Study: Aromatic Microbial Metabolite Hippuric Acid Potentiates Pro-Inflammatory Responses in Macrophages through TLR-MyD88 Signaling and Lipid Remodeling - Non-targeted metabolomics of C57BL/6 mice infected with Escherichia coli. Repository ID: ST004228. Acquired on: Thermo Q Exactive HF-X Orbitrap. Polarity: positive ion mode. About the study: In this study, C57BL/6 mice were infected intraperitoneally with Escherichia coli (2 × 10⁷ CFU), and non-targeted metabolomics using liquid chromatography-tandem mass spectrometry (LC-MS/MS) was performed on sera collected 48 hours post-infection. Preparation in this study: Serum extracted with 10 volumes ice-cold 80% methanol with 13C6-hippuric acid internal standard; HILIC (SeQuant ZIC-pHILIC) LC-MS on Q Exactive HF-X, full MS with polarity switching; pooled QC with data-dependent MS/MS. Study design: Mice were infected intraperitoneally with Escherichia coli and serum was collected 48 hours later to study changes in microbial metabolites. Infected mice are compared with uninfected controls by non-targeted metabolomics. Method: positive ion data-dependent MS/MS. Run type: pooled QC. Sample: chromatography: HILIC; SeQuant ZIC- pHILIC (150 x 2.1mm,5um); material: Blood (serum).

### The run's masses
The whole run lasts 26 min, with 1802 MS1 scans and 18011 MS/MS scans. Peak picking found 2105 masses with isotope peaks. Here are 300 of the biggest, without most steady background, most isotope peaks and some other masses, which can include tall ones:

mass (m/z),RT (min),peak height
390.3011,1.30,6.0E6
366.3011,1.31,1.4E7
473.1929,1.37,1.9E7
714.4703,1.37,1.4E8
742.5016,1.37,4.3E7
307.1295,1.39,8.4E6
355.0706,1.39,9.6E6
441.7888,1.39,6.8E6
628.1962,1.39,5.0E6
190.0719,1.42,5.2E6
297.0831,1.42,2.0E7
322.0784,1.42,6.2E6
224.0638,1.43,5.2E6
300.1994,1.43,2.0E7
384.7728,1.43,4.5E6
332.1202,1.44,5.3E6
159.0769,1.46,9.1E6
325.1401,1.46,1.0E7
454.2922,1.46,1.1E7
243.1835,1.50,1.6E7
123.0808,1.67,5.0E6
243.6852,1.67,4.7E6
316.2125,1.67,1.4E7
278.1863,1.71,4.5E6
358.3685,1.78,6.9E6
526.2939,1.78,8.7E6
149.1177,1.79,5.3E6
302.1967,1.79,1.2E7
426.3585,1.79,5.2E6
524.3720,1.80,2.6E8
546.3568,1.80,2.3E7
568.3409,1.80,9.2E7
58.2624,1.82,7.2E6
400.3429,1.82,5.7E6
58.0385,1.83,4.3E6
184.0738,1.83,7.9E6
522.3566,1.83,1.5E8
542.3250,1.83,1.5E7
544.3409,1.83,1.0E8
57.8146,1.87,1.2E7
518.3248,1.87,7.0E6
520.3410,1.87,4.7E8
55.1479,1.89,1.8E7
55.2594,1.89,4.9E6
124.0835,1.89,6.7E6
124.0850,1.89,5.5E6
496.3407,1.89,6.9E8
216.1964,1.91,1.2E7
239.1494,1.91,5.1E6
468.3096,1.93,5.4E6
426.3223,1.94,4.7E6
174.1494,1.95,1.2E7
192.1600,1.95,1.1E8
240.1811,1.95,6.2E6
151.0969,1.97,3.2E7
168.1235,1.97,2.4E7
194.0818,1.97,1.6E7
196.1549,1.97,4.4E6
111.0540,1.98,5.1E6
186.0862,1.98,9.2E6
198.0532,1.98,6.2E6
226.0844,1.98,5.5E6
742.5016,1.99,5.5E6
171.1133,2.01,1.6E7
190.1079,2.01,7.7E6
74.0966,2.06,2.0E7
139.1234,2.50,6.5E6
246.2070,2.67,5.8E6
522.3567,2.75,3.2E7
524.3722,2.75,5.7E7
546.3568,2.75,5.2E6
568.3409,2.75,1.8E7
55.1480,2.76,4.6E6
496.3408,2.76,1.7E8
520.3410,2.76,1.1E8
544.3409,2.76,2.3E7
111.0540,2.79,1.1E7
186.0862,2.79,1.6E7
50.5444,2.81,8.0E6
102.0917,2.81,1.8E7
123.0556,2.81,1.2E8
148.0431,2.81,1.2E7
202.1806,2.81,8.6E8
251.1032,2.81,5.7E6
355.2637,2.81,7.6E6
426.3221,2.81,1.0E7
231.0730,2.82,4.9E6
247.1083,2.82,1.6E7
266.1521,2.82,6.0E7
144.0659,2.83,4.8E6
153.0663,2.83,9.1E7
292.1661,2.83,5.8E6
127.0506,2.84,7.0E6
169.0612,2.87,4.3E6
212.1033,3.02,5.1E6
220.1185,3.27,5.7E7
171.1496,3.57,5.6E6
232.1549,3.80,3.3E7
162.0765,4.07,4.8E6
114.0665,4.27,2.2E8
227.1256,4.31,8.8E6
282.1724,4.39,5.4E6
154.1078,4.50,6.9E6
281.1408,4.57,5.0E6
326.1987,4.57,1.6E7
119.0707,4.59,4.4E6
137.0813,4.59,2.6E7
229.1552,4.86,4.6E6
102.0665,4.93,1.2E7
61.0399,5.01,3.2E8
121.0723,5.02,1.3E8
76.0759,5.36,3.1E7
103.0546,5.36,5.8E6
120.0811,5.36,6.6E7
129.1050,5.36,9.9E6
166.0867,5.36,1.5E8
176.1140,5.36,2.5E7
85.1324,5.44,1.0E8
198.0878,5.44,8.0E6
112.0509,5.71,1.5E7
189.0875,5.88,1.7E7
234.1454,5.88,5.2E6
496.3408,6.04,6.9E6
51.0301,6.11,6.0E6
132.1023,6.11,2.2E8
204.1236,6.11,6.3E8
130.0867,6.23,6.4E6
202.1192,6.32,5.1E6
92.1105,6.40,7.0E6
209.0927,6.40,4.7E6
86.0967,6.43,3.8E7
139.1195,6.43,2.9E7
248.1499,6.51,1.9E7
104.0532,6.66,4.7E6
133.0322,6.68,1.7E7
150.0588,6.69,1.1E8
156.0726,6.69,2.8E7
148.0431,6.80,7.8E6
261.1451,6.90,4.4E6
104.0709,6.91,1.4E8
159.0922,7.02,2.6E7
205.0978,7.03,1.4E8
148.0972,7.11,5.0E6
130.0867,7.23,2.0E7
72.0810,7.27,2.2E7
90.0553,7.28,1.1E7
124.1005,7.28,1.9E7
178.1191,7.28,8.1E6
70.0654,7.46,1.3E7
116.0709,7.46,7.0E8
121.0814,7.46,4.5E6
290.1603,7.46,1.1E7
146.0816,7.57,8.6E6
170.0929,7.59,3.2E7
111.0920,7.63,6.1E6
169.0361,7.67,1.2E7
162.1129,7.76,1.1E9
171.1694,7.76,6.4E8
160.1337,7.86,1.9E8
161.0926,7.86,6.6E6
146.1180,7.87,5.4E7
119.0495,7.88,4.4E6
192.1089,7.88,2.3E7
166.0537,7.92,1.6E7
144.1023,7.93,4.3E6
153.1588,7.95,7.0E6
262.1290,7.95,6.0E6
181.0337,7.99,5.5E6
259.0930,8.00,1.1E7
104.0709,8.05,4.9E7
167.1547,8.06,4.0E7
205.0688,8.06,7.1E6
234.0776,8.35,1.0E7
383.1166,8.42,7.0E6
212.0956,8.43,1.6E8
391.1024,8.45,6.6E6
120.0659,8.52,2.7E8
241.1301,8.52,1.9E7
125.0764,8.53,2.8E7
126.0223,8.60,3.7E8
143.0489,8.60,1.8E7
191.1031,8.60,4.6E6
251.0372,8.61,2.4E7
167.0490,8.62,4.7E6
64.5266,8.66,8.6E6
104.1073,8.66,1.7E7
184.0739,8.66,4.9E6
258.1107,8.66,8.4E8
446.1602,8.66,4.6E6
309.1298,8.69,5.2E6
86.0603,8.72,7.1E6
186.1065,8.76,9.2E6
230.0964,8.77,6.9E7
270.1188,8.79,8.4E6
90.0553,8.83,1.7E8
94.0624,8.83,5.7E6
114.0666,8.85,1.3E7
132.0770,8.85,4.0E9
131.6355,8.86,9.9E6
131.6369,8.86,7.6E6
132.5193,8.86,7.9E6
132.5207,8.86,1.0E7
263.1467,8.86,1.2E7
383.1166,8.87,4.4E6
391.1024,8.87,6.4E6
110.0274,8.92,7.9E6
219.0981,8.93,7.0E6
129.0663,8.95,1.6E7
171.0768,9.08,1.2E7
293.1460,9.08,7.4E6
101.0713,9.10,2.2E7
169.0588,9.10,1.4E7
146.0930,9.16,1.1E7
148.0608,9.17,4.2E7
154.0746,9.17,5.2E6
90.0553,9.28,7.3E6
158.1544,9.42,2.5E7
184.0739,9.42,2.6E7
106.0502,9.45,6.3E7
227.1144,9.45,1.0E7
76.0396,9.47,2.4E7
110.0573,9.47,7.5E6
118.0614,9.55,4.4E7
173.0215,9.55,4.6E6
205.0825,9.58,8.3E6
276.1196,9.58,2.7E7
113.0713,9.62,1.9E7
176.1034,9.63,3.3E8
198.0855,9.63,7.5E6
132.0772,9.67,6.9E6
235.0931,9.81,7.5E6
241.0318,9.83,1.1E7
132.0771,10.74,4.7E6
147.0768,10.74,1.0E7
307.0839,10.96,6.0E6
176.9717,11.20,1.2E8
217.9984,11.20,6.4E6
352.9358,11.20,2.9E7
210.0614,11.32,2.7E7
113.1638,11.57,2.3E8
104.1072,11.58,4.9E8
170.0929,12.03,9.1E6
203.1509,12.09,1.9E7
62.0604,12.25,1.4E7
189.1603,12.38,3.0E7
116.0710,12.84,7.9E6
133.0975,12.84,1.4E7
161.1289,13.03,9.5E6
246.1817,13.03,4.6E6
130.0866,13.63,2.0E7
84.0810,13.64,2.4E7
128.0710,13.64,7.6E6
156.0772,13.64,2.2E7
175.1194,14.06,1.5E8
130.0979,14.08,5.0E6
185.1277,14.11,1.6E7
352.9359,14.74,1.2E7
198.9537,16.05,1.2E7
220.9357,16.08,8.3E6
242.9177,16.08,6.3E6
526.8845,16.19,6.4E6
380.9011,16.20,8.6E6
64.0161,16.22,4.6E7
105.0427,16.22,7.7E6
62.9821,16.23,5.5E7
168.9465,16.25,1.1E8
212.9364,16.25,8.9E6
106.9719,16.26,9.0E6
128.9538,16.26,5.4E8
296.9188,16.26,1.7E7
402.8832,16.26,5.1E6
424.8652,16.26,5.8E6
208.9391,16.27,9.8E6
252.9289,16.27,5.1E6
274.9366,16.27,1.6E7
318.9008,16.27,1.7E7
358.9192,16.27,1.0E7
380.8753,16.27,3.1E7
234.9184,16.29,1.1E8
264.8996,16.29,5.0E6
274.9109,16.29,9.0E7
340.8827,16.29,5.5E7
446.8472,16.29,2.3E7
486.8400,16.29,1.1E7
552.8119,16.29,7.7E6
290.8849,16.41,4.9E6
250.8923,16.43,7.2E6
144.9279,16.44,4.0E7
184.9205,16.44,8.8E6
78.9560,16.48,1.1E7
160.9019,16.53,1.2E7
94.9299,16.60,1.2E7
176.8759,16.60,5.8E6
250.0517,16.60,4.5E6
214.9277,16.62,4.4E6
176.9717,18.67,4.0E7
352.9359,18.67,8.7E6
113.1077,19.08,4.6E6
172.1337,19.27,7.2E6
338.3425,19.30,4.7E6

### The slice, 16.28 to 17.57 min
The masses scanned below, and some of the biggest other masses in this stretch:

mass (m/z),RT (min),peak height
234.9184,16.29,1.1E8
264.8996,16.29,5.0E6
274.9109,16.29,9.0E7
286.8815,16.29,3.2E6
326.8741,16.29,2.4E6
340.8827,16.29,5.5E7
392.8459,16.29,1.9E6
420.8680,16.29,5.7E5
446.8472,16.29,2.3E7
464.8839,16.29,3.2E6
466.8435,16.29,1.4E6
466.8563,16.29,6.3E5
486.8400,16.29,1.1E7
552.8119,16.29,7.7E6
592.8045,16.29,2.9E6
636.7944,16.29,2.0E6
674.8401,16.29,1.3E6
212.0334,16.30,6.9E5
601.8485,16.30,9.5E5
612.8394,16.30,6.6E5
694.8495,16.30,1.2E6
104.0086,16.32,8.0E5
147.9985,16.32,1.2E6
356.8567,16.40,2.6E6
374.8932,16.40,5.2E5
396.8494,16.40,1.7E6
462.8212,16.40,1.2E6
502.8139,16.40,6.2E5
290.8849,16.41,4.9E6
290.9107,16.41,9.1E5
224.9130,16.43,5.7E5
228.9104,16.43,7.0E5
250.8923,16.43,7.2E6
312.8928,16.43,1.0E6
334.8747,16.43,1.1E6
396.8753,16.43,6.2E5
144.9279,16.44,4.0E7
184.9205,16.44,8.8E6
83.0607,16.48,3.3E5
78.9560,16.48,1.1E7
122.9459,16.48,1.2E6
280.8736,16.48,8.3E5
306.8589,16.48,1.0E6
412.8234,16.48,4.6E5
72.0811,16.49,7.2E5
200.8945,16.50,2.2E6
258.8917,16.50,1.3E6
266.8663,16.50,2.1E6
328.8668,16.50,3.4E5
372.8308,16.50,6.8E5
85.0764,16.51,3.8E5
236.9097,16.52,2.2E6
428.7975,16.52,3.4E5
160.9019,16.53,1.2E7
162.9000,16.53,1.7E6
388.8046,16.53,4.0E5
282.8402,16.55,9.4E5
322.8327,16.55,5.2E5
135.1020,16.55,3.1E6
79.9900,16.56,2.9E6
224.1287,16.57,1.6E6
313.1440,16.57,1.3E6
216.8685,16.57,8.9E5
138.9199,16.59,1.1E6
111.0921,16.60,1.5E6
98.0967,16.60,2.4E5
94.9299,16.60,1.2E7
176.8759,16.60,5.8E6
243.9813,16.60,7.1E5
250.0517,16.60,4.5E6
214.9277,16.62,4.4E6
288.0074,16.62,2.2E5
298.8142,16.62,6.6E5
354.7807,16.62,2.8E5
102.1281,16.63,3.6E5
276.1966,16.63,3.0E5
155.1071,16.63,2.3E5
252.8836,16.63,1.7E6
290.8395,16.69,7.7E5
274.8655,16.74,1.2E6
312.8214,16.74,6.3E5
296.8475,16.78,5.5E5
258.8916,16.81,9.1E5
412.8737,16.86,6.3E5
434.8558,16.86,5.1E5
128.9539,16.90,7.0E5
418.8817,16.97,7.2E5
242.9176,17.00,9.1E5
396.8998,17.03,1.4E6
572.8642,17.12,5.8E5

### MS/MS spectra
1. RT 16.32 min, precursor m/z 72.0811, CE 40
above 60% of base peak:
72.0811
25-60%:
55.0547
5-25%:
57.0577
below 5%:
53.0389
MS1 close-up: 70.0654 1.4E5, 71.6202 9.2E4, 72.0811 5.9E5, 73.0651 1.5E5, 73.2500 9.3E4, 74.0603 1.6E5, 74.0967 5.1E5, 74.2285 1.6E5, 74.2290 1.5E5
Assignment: Ion C4H10N+, likely [M+H]+ of C4H9N; structure open. Estimated probability 0.92.
Peak formulas, by exact mass:
- 55.0547 C4H7+ (loss of NH3)
- 72.0811 C4H10N+ precursor
Ranked candidates:
- Pyrrolidine, C1CCNC1 as [M+H]+ (0.26)
- 1-amino-2-methylpropan-2-ol, CC(C)(O)CN as [M+H-H2O]+ (0.05)
- none of these (0.69)

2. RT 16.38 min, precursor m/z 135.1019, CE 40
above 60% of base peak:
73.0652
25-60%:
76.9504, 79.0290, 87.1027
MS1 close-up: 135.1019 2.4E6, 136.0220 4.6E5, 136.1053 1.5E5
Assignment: Ion C6H15O3+, likely [M+H]+ of C6H14O3; structure open.

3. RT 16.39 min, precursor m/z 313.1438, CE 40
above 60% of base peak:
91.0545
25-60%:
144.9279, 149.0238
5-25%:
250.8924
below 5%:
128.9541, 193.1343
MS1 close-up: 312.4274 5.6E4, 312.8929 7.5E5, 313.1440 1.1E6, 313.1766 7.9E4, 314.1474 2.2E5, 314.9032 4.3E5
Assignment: [M+H]+ of C19H20O4; probably Benzyl butyl phthalate, CCCCOC(=O)c1ccccc1C(=O)OCc1ccccc1 or a near isomer. Estimated probability 0.82. Likely class: Benzene and substituted derivatives.
Peak formulas, by exact mass:
- 91.0545 C7H7+
- 149.0238 C8H5O3+

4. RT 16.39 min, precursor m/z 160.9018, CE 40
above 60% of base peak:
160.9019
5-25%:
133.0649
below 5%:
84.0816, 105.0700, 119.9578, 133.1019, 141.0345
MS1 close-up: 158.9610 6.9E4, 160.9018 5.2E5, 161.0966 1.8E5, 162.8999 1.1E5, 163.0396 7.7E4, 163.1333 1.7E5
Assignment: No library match. No confident formula.

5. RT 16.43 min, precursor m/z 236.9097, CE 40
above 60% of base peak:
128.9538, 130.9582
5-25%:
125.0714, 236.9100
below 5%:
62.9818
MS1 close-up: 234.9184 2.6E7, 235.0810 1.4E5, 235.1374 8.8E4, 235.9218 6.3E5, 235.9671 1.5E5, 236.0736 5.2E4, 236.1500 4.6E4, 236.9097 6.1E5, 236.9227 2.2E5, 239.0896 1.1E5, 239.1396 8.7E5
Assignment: Reads as inorganic or metal-containing ion. Estimated probability 0.80.

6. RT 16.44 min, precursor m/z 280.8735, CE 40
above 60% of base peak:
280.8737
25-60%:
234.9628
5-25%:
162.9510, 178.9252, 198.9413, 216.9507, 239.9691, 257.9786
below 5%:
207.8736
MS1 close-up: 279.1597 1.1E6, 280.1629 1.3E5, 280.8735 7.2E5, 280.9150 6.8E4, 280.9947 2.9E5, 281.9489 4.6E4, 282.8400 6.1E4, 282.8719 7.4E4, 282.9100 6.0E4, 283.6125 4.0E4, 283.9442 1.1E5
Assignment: Reads as inorganic or metal-containing ion. Estimated probability 0.80.

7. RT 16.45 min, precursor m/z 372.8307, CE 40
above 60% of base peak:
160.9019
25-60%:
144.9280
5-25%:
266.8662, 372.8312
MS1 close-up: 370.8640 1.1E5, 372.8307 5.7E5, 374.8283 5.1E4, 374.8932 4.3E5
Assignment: Reads as inorganic or metal-containing ion. Estimated probability 0.80.

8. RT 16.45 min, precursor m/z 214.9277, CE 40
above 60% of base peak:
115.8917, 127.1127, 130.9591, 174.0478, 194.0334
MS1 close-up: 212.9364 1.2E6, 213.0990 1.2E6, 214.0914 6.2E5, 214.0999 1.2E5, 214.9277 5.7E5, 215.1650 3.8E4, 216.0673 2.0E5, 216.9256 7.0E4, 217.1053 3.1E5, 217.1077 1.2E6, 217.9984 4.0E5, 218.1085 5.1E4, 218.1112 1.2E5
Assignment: Composition CH6KO6P2+; not identified further. Another ion of the same compound would help confirm this.

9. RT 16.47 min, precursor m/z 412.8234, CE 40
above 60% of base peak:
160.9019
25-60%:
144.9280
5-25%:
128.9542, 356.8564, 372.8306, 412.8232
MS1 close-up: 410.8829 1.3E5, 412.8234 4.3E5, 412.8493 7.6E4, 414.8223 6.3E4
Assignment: Reads as inorganic or metal-containing ion. Estimated probability 0.80.

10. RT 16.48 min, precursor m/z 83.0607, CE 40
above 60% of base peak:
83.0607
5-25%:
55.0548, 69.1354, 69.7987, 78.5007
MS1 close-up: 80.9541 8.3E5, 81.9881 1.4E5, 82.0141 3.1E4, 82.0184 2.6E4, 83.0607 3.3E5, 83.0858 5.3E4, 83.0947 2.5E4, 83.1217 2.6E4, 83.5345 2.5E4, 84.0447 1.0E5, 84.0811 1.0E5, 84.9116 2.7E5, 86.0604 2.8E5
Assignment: Composition C4H7N2+; not identified further. A better scan would help confirm this.

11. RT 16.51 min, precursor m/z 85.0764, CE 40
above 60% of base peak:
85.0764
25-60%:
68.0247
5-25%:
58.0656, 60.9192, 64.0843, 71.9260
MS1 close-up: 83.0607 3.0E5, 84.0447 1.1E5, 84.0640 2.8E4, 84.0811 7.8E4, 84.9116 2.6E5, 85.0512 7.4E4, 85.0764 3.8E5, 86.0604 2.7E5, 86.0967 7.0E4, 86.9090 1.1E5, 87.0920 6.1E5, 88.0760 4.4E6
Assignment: Tentative composition C4H9N2+.

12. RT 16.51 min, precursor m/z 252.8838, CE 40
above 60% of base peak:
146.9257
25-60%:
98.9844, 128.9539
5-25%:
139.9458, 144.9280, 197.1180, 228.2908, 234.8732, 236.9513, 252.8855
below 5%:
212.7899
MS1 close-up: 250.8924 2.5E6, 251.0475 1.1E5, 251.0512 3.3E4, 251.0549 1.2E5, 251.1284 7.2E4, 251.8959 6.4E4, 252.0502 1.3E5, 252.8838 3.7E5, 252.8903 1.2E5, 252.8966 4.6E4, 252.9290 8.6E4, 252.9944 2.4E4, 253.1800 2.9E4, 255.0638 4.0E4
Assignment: Reads as inorganic or metal-containing ion. Estimated probability 0.80.

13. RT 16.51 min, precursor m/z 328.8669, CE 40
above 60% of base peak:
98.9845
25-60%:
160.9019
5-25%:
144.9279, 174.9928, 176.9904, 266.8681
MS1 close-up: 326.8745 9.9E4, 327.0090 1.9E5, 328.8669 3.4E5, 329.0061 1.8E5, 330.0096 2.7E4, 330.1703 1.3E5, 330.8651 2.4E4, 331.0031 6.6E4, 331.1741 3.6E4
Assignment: Reads as inorganic or metal-containing ion. Estimated probability 0.65.

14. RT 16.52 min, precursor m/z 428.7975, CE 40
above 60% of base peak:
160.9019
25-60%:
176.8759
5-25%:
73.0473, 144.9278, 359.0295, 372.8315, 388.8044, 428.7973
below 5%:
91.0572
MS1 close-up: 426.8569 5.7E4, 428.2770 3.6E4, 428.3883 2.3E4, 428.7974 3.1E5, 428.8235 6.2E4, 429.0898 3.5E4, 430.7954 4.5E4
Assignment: Reads as inorganic or metal-containing ion. Estimated probability 0.80.

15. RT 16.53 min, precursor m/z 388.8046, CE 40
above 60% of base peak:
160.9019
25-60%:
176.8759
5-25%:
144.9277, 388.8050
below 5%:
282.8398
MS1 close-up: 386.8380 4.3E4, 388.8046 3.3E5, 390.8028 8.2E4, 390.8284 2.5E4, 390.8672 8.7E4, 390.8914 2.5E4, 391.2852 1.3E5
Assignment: Reads as inorganic or metal-containing ion. Estimated probability 0.80.

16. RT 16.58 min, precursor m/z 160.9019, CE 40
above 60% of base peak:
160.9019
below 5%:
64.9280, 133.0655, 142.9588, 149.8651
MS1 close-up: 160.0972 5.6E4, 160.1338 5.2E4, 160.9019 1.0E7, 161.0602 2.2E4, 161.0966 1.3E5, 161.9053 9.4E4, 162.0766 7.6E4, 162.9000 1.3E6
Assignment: Reads as inorganic or metal-containing ion. Estimated probability 0.65.

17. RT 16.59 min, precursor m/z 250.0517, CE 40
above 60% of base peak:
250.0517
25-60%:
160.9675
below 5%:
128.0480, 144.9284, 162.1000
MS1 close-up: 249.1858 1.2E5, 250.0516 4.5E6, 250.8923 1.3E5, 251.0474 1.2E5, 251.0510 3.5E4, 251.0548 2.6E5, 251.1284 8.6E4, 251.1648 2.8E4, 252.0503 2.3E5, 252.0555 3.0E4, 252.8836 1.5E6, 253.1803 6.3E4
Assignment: Composition C7H17KNO4S+; not identified further. Another ion of the same compound would help confirm this. Estimated probability 0.92.
Peak formulas, by exact mass:
- 128.0480 C4H11KNO+
- 160.9675 C3H6KO3S+ (loss of C4H11NO)
- 250.0517 C7H17KNO4S+ precursor

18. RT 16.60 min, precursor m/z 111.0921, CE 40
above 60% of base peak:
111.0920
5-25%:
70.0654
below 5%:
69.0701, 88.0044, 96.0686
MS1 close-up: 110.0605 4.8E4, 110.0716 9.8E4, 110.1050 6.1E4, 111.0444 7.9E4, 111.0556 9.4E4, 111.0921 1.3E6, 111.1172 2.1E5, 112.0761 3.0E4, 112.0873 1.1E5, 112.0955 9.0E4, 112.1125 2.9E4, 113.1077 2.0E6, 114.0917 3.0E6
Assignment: Composition C6H11N2+; not identified further. Estimated probability 0.99.
Peak formulas, by exact mass:
- 69.0701 C5H9+ (loss of CH2N2)
- 70.0654 C4H8N+ (loss of C2H3N)
- 111.0920 C6H11N2+ precursor

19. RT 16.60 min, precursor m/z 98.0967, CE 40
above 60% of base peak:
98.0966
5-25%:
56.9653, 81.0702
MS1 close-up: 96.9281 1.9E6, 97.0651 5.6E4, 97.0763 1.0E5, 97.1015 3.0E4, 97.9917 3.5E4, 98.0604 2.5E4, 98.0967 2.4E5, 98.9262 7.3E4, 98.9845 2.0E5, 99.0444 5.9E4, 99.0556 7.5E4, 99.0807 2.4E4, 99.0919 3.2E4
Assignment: Composition C6H12N+; not identified further. Estimated probability 0.98.
Peak formulas, by exact mass:
- 81.0702 C6H9+ (loss of NH3)
- 98.0966 C6H12N+ precursor

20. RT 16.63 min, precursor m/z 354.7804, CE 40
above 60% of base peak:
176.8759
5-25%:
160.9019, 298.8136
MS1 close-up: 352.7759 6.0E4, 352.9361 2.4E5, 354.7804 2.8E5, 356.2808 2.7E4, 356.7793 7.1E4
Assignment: Reads as inorganic or metal-containing ion. Estimated probability 0.80.

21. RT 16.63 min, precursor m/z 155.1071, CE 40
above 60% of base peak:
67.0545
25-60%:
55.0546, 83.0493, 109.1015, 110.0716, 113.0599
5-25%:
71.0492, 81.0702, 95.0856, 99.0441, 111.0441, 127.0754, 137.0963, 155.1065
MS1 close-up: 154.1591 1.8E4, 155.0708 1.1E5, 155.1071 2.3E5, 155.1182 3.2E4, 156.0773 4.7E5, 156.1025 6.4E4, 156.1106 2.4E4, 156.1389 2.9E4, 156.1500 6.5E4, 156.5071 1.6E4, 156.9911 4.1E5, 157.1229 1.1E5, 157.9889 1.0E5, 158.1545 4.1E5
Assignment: Composition C9H15O2+; not identified further. Estimated probability 1.00.
Peak formulas, by exact mass:
- 55.0546 C4H7+
- 67.0545 C5H7+ (loss of C4H8O2)
- 71.0492 C4H7O+ (loss of C5H8O)
- 81.0702 C6H9+ (loss of C3H6O2)
- 83.0493 C5H7O+ (loss of C4H8O)
- 95.0856 C7H11+ (loss of C2H4O2)
- 99.0441 C5H7O2+ (loss of C4H8)
- 109.1015 C8H13+ (loss of CH2O2)
- 111.0441 C6H7O2+ (loss of C3H8)
- 113.0599 C6H9O2+ (loss of C3H6)
- 127.0754 C7H11O2+ (loss of C2H4)
- 137.0963 C9H13O+ (loss of H2O)
- 155.1065 C9H15O2+ precursor

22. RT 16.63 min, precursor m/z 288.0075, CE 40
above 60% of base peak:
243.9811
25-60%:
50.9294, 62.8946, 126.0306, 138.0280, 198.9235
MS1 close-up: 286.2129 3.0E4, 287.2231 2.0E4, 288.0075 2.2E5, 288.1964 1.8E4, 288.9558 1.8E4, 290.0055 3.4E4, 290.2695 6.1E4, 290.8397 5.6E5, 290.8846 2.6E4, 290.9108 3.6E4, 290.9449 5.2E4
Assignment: Reads as inorganic or metal-containing ion. Estimated probability 0.65.

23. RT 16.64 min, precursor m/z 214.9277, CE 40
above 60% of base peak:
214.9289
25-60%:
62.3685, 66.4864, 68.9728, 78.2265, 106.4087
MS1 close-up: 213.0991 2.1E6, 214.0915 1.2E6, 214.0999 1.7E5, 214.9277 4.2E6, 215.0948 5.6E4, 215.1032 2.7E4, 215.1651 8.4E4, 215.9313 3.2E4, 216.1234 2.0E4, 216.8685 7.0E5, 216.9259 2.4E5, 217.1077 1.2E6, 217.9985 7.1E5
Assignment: Composition CH6KO6P2+; not identified further. Another ion of the same compound would help confirm this.

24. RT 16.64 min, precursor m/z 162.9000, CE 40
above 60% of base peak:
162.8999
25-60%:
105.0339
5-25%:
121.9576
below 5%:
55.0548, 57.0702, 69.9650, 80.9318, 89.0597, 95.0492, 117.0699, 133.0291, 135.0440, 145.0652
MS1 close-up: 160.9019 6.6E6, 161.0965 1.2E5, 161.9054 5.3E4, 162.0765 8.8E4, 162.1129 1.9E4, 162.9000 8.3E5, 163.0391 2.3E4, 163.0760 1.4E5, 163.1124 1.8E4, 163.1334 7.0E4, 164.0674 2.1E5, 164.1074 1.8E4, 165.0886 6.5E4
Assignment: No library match. No confident formula.

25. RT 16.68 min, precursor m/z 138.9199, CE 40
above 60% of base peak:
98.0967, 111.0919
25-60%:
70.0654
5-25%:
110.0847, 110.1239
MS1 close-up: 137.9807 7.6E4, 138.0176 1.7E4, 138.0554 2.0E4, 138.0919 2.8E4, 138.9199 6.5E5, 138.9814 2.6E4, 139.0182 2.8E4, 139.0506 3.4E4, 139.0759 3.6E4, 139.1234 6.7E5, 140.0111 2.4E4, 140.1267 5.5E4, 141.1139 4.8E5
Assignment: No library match. No confident formula. The spectrum may be mixed.

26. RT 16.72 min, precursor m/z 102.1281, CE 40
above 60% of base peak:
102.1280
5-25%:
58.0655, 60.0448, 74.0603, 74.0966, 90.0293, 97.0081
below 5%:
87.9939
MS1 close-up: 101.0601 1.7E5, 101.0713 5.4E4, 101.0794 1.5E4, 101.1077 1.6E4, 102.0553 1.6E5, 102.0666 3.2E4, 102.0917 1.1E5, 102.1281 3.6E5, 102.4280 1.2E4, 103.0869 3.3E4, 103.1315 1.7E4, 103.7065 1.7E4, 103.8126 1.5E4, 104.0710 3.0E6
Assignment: Composition C6H16N+; not identified further. A better scan would help confirm this.

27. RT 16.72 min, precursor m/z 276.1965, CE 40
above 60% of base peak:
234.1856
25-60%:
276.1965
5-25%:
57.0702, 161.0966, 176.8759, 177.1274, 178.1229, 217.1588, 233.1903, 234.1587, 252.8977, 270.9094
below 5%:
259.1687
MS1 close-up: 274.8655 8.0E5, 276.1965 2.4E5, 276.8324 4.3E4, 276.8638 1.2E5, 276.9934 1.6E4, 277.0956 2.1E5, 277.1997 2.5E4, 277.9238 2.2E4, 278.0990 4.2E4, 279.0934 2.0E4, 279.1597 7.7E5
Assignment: Composition C17H26NO2+; not identified further. Estimated probability 0.93.
Peak formulas, by exact mass:
- 57.0702 C4H9+
- 161.0966 C11H13O+
- 177.1274 C12H17O+ (loss of C5H9NO)
- 178.1229 C11H16NO+ (loss of C6H10O)
- 217.1588 C15H21O+ (loss of C2H5NO)
- 233.1903 C16H25O+ (loss of HNCO)
- 234.1856 C15H24NO+ (loss of C2H2O)
- 276.1965 C17H26NO2+ precursor
Ranked candidates for C17H25NO2 [M+H]+:
- CC(C)(C)c1cc(C2CC(=O)N2)cc(C(C)(C)C)c1O (in silico) (0.10)
- 3-(3,5-ditert-butyl-2-hydroxyphenyl)prop-2-enamide, CC(C)(C)c1cc(C=CC(N)=O)c(O)c(C(C)(C)C)c1 (0.03)
- none of these (0.87)

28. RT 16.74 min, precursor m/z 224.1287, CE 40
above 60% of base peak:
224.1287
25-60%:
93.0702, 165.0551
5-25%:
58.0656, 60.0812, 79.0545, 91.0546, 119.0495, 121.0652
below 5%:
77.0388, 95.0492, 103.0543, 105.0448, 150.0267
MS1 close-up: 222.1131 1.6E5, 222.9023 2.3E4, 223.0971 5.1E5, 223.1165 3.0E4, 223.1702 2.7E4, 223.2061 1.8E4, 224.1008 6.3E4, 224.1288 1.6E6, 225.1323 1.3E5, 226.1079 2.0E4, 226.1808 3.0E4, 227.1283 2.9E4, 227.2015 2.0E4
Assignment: Composition C12H18NO3+; not identified further. Estimated probability 1.00.
Peak formulas, by exact mass:
- 58.0656 C3H8N+
- 60.0812 C3H10N+
- 77.0388 C6H5+
- 79.0545 C6H7+
- 91.0546 C7H7+
- 93.0702 C7H9+
- 95.0492 C6H7O+
- 103.0543 C8H7+
- 119.0495 C8H7O+
- 121.0652 C8H9O+
- 165.0551 C9H9O3+ (loss of C3H9N)
- 224.1287 C12H18NO3+ precursor
Ranked candidates for C12H18NO3 [M]+:
- tyrosine betaine, C[N+](C)(C)C(Cc1ccc(O)cc1)C(=O)O (0.10)
- C[N+](C)(C)CC(OC(=O)O)c1ccccc1 (in silico) (0.05)
- none of these (0.85)

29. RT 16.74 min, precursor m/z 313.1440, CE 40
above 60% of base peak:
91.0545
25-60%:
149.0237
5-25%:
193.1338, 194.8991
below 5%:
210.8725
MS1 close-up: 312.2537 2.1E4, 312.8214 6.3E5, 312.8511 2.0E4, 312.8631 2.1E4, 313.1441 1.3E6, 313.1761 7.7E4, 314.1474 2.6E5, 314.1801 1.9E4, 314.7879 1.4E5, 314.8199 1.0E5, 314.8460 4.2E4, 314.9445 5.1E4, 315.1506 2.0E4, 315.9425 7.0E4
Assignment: [M+H]+ of C19H20O4; probably Benzyl butyl phthalate, CCCCOC(=O)c1ccccc1C(=O)OCc1ccccc1 or a near isomer. Estimated probability 0.85. Likely class: Benzene and substituted derivatives.
Peak formulas, by exact mass:
- 91.0545 C7H7+
- 149.0237 C8H5O3+

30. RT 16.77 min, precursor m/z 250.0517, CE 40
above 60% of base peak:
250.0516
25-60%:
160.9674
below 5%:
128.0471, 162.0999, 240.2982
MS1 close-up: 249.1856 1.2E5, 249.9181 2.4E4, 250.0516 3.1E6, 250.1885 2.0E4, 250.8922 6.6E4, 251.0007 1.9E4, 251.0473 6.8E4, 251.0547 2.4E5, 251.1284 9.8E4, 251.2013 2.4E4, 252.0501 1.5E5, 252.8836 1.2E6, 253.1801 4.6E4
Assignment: Composition C7H17KNO4S+; not identified further. Another ion of the same compound would help confirm this. Estimated probability 0.93.
Peak formulas, by exact mass:
- 128.0471 C4H11KNO+
- 160.9674 C3H6KO3S+ (loss of C4H11NO)
- 250.0516 C7H17KNO4S+ precursor

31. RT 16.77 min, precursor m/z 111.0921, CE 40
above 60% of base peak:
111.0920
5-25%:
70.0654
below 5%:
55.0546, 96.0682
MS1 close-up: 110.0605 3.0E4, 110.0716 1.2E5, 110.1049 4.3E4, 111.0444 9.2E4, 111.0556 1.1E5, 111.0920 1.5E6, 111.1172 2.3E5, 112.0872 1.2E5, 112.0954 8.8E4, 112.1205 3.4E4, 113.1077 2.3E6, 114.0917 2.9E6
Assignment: Composition C6H11N2+; not identified further. Estimated probability 1.00.
Peak formulas, by exact mass:
- 55.0546 C4H7+ (loss of C2H4N2)
- 70.0654 C4H8N+ (loss of C2H3N)
- 111.0920 C6H11N2+ precursor

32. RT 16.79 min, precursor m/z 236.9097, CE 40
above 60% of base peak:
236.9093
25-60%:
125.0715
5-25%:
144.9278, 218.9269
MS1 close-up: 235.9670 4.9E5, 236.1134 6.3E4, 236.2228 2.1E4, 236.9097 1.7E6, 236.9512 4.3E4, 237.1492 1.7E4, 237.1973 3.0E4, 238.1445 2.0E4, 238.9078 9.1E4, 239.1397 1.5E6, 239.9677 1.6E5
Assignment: Tentative composition CH5KNaO6P2+. Another ion of the same compound would help confirm this.

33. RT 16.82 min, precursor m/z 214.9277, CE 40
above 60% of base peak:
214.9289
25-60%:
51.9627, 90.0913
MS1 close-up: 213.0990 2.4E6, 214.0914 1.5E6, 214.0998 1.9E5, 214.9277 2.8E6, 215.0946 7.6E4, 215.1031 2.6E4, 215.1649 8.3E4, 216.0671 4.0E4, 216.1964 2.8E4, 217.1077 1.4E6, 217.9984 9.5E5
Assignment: Composition CH6KO6P2+; not identified further. Another ion of the same compound would help confirm this.

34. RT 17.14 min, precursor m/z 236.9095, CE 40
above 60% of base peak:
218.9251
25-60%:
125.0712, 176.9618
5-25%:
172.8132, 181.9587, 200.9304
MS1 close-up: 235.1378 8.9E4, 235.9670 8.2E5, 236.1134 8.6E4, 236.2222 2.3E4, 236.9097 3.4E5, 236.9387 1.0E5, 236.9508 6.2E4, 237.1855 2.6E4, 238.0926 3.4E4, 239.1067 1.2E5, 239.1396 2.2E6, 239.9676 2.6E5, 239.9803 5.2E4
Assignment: Tentative composition CH5KNaO6P2+. Another ion of the same compound would help confirm this.

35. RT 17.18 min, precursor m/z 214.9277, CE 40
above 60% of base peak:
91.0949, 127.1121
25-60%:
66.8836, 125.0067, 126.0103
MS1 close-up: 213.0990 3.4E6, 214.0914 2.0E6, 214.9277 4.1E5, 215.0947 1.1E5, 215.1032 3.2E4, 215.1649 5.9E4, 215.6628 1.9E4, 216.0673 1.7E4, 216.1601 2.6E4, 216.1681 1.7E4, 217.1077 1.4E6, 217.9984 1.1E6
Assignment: Composition CH6KO6P2+; not identified further. Another ion of the same compound would help confirm this.

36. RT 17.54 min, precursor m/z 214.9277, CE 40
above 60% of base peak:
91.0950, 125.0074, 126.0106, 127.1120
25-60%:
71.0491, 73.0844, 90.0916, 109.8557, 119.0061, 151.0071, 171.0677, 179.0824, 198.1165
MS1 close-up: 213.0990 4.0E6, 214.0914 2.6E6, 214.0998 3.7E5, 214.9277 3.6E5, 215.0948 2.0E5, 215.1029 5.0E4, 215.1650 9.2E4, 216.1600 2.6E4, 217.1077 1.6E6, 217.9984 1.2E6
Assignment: Composition CH6KO6P2+; not identified further. Another ion of the same compound would help confirm this.

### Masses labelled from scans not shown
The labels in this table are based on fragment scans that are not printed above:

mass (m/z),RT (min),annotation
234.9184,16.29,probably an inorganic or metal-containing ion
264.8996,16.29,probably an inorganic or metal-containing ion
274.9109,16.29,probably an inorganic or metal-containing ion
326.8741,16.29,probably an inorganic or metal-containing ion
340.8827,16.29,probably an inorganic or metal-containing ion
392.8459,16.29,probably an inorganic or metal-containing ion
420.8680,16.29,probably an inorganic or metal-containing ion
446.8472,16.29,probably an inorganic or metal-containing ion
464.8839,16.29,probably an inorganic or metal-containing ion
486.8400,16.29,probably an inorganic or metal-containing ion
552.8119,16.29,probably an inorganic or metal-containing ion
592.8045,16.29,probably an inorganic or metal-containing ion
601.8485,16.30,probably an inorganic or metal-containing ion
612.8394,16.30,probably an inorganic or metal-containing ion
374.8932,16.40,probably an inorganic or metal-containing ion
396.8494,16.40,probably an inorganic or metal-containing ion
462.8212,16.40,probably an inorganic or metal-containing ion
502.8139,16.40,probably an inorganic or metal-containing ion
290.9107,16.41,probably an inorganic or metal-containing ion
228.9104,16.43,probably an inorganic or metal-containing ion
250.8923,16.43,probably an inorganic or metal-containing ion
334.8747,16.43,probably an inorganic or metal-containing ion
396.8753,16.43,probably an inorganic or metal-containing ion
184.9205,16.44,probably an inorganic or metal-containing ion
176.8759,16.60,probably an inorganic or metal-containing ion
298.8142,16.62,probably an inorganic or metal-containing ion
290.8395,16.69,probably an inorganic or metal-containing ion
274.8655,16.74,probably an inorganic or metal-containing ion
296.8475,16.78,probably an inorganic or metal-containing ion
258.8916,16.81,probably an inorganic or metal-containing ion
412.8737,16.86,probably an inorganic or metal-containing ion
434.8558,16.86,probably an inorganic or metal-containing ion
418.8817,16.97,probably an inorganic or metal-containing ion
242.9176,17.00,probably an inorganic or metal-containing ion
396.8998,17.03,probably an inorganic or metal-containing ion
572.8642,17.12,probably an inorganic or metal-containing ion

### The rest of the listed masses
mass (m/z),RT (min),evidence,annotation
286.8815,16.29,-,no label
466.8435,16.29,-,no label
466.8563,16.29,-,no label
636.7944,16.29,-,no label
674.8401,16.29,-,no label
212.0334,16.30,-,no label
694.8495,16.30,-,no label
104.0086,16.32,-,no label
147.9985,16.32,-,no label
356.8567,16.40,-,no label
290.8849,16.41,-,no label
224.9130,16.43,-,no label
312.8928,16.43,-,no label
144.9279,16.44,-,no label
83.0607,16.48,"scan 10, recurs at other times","probably C4H7N2+ (perhaps background, or a peak's tail)"
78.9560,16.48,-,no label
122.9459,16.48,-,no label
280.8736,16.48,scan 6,probably an inorganic or metal-containing ion
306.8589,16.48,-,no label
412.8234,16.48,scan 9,probably an inorganic or metal-containing ion
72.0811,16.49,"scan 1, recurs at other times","probably C4H9N [M+H]+ (perhaps background, or a peak's tail)"
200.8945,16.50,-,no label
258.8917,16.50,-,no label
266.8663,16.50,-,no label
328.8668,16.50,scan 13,probably an inorganic or metal-containing ion
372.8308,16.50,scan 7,probably an inorganic or metal-containing ion
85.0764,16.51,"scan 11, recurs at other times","tentatively C4H9N2+ (perhaps background, or a peak's tail)"
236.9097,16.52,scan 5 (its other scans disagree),probably an inorganic or metal-containing ion
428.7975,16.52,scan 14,probably an inorganic or metal-containing ion
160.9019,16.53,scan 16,probably an inorganic or metal-containing ion
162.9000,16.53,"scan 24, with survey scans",probably an isotope peak of 160.9019
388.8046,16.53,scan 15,probably an inorganic or metal-containing ion
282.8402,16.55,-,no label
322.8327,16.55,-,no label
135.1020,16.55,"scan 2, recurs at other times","probably C6H14O3 [M+H]+ (perhaps background, or a peak's tail)"
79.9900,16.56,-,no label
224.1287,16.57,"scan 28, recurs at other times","C12H18NO3+ (perhaps background, or a peak's tail)"
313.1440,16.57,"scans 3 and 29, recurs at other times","likely Benzyl butyl phthalate or an isomer, C19H20O4 [M+H]+, usually a lab contaminant (perhaps background, or a peak's tail)"
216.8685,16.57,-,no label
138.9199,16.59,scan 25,no label
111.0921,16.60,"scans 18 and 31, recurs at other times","C6H11N2+ (perhaps background, or a peak's tail)"
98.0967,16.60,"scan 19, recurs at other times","C6H12N+ (perhaps background, or a peak's tail)"
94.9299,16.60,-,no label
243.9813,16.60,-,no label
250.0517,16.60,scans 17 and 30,probably C7H17KNO4S+
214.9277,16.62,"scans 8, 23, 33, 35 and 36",probably CH6KO6P2+
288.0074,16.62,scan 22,probably an inorganic or metal-containing ion
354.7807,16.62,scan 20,probably an inorganic or metal-containing ion
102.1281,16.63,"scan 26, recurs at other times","probably C6H16N+ (perhaps background, or a peak's tail)"
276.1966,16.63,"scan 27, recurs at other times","C17H26NO2+ (perhaps background, or a peak's tail)"
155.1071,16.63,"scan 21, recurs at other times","C9H15O2+ (perhaps background, or a peak's tail)"
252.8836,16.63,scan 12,probably an inorganic or metal-containing ion
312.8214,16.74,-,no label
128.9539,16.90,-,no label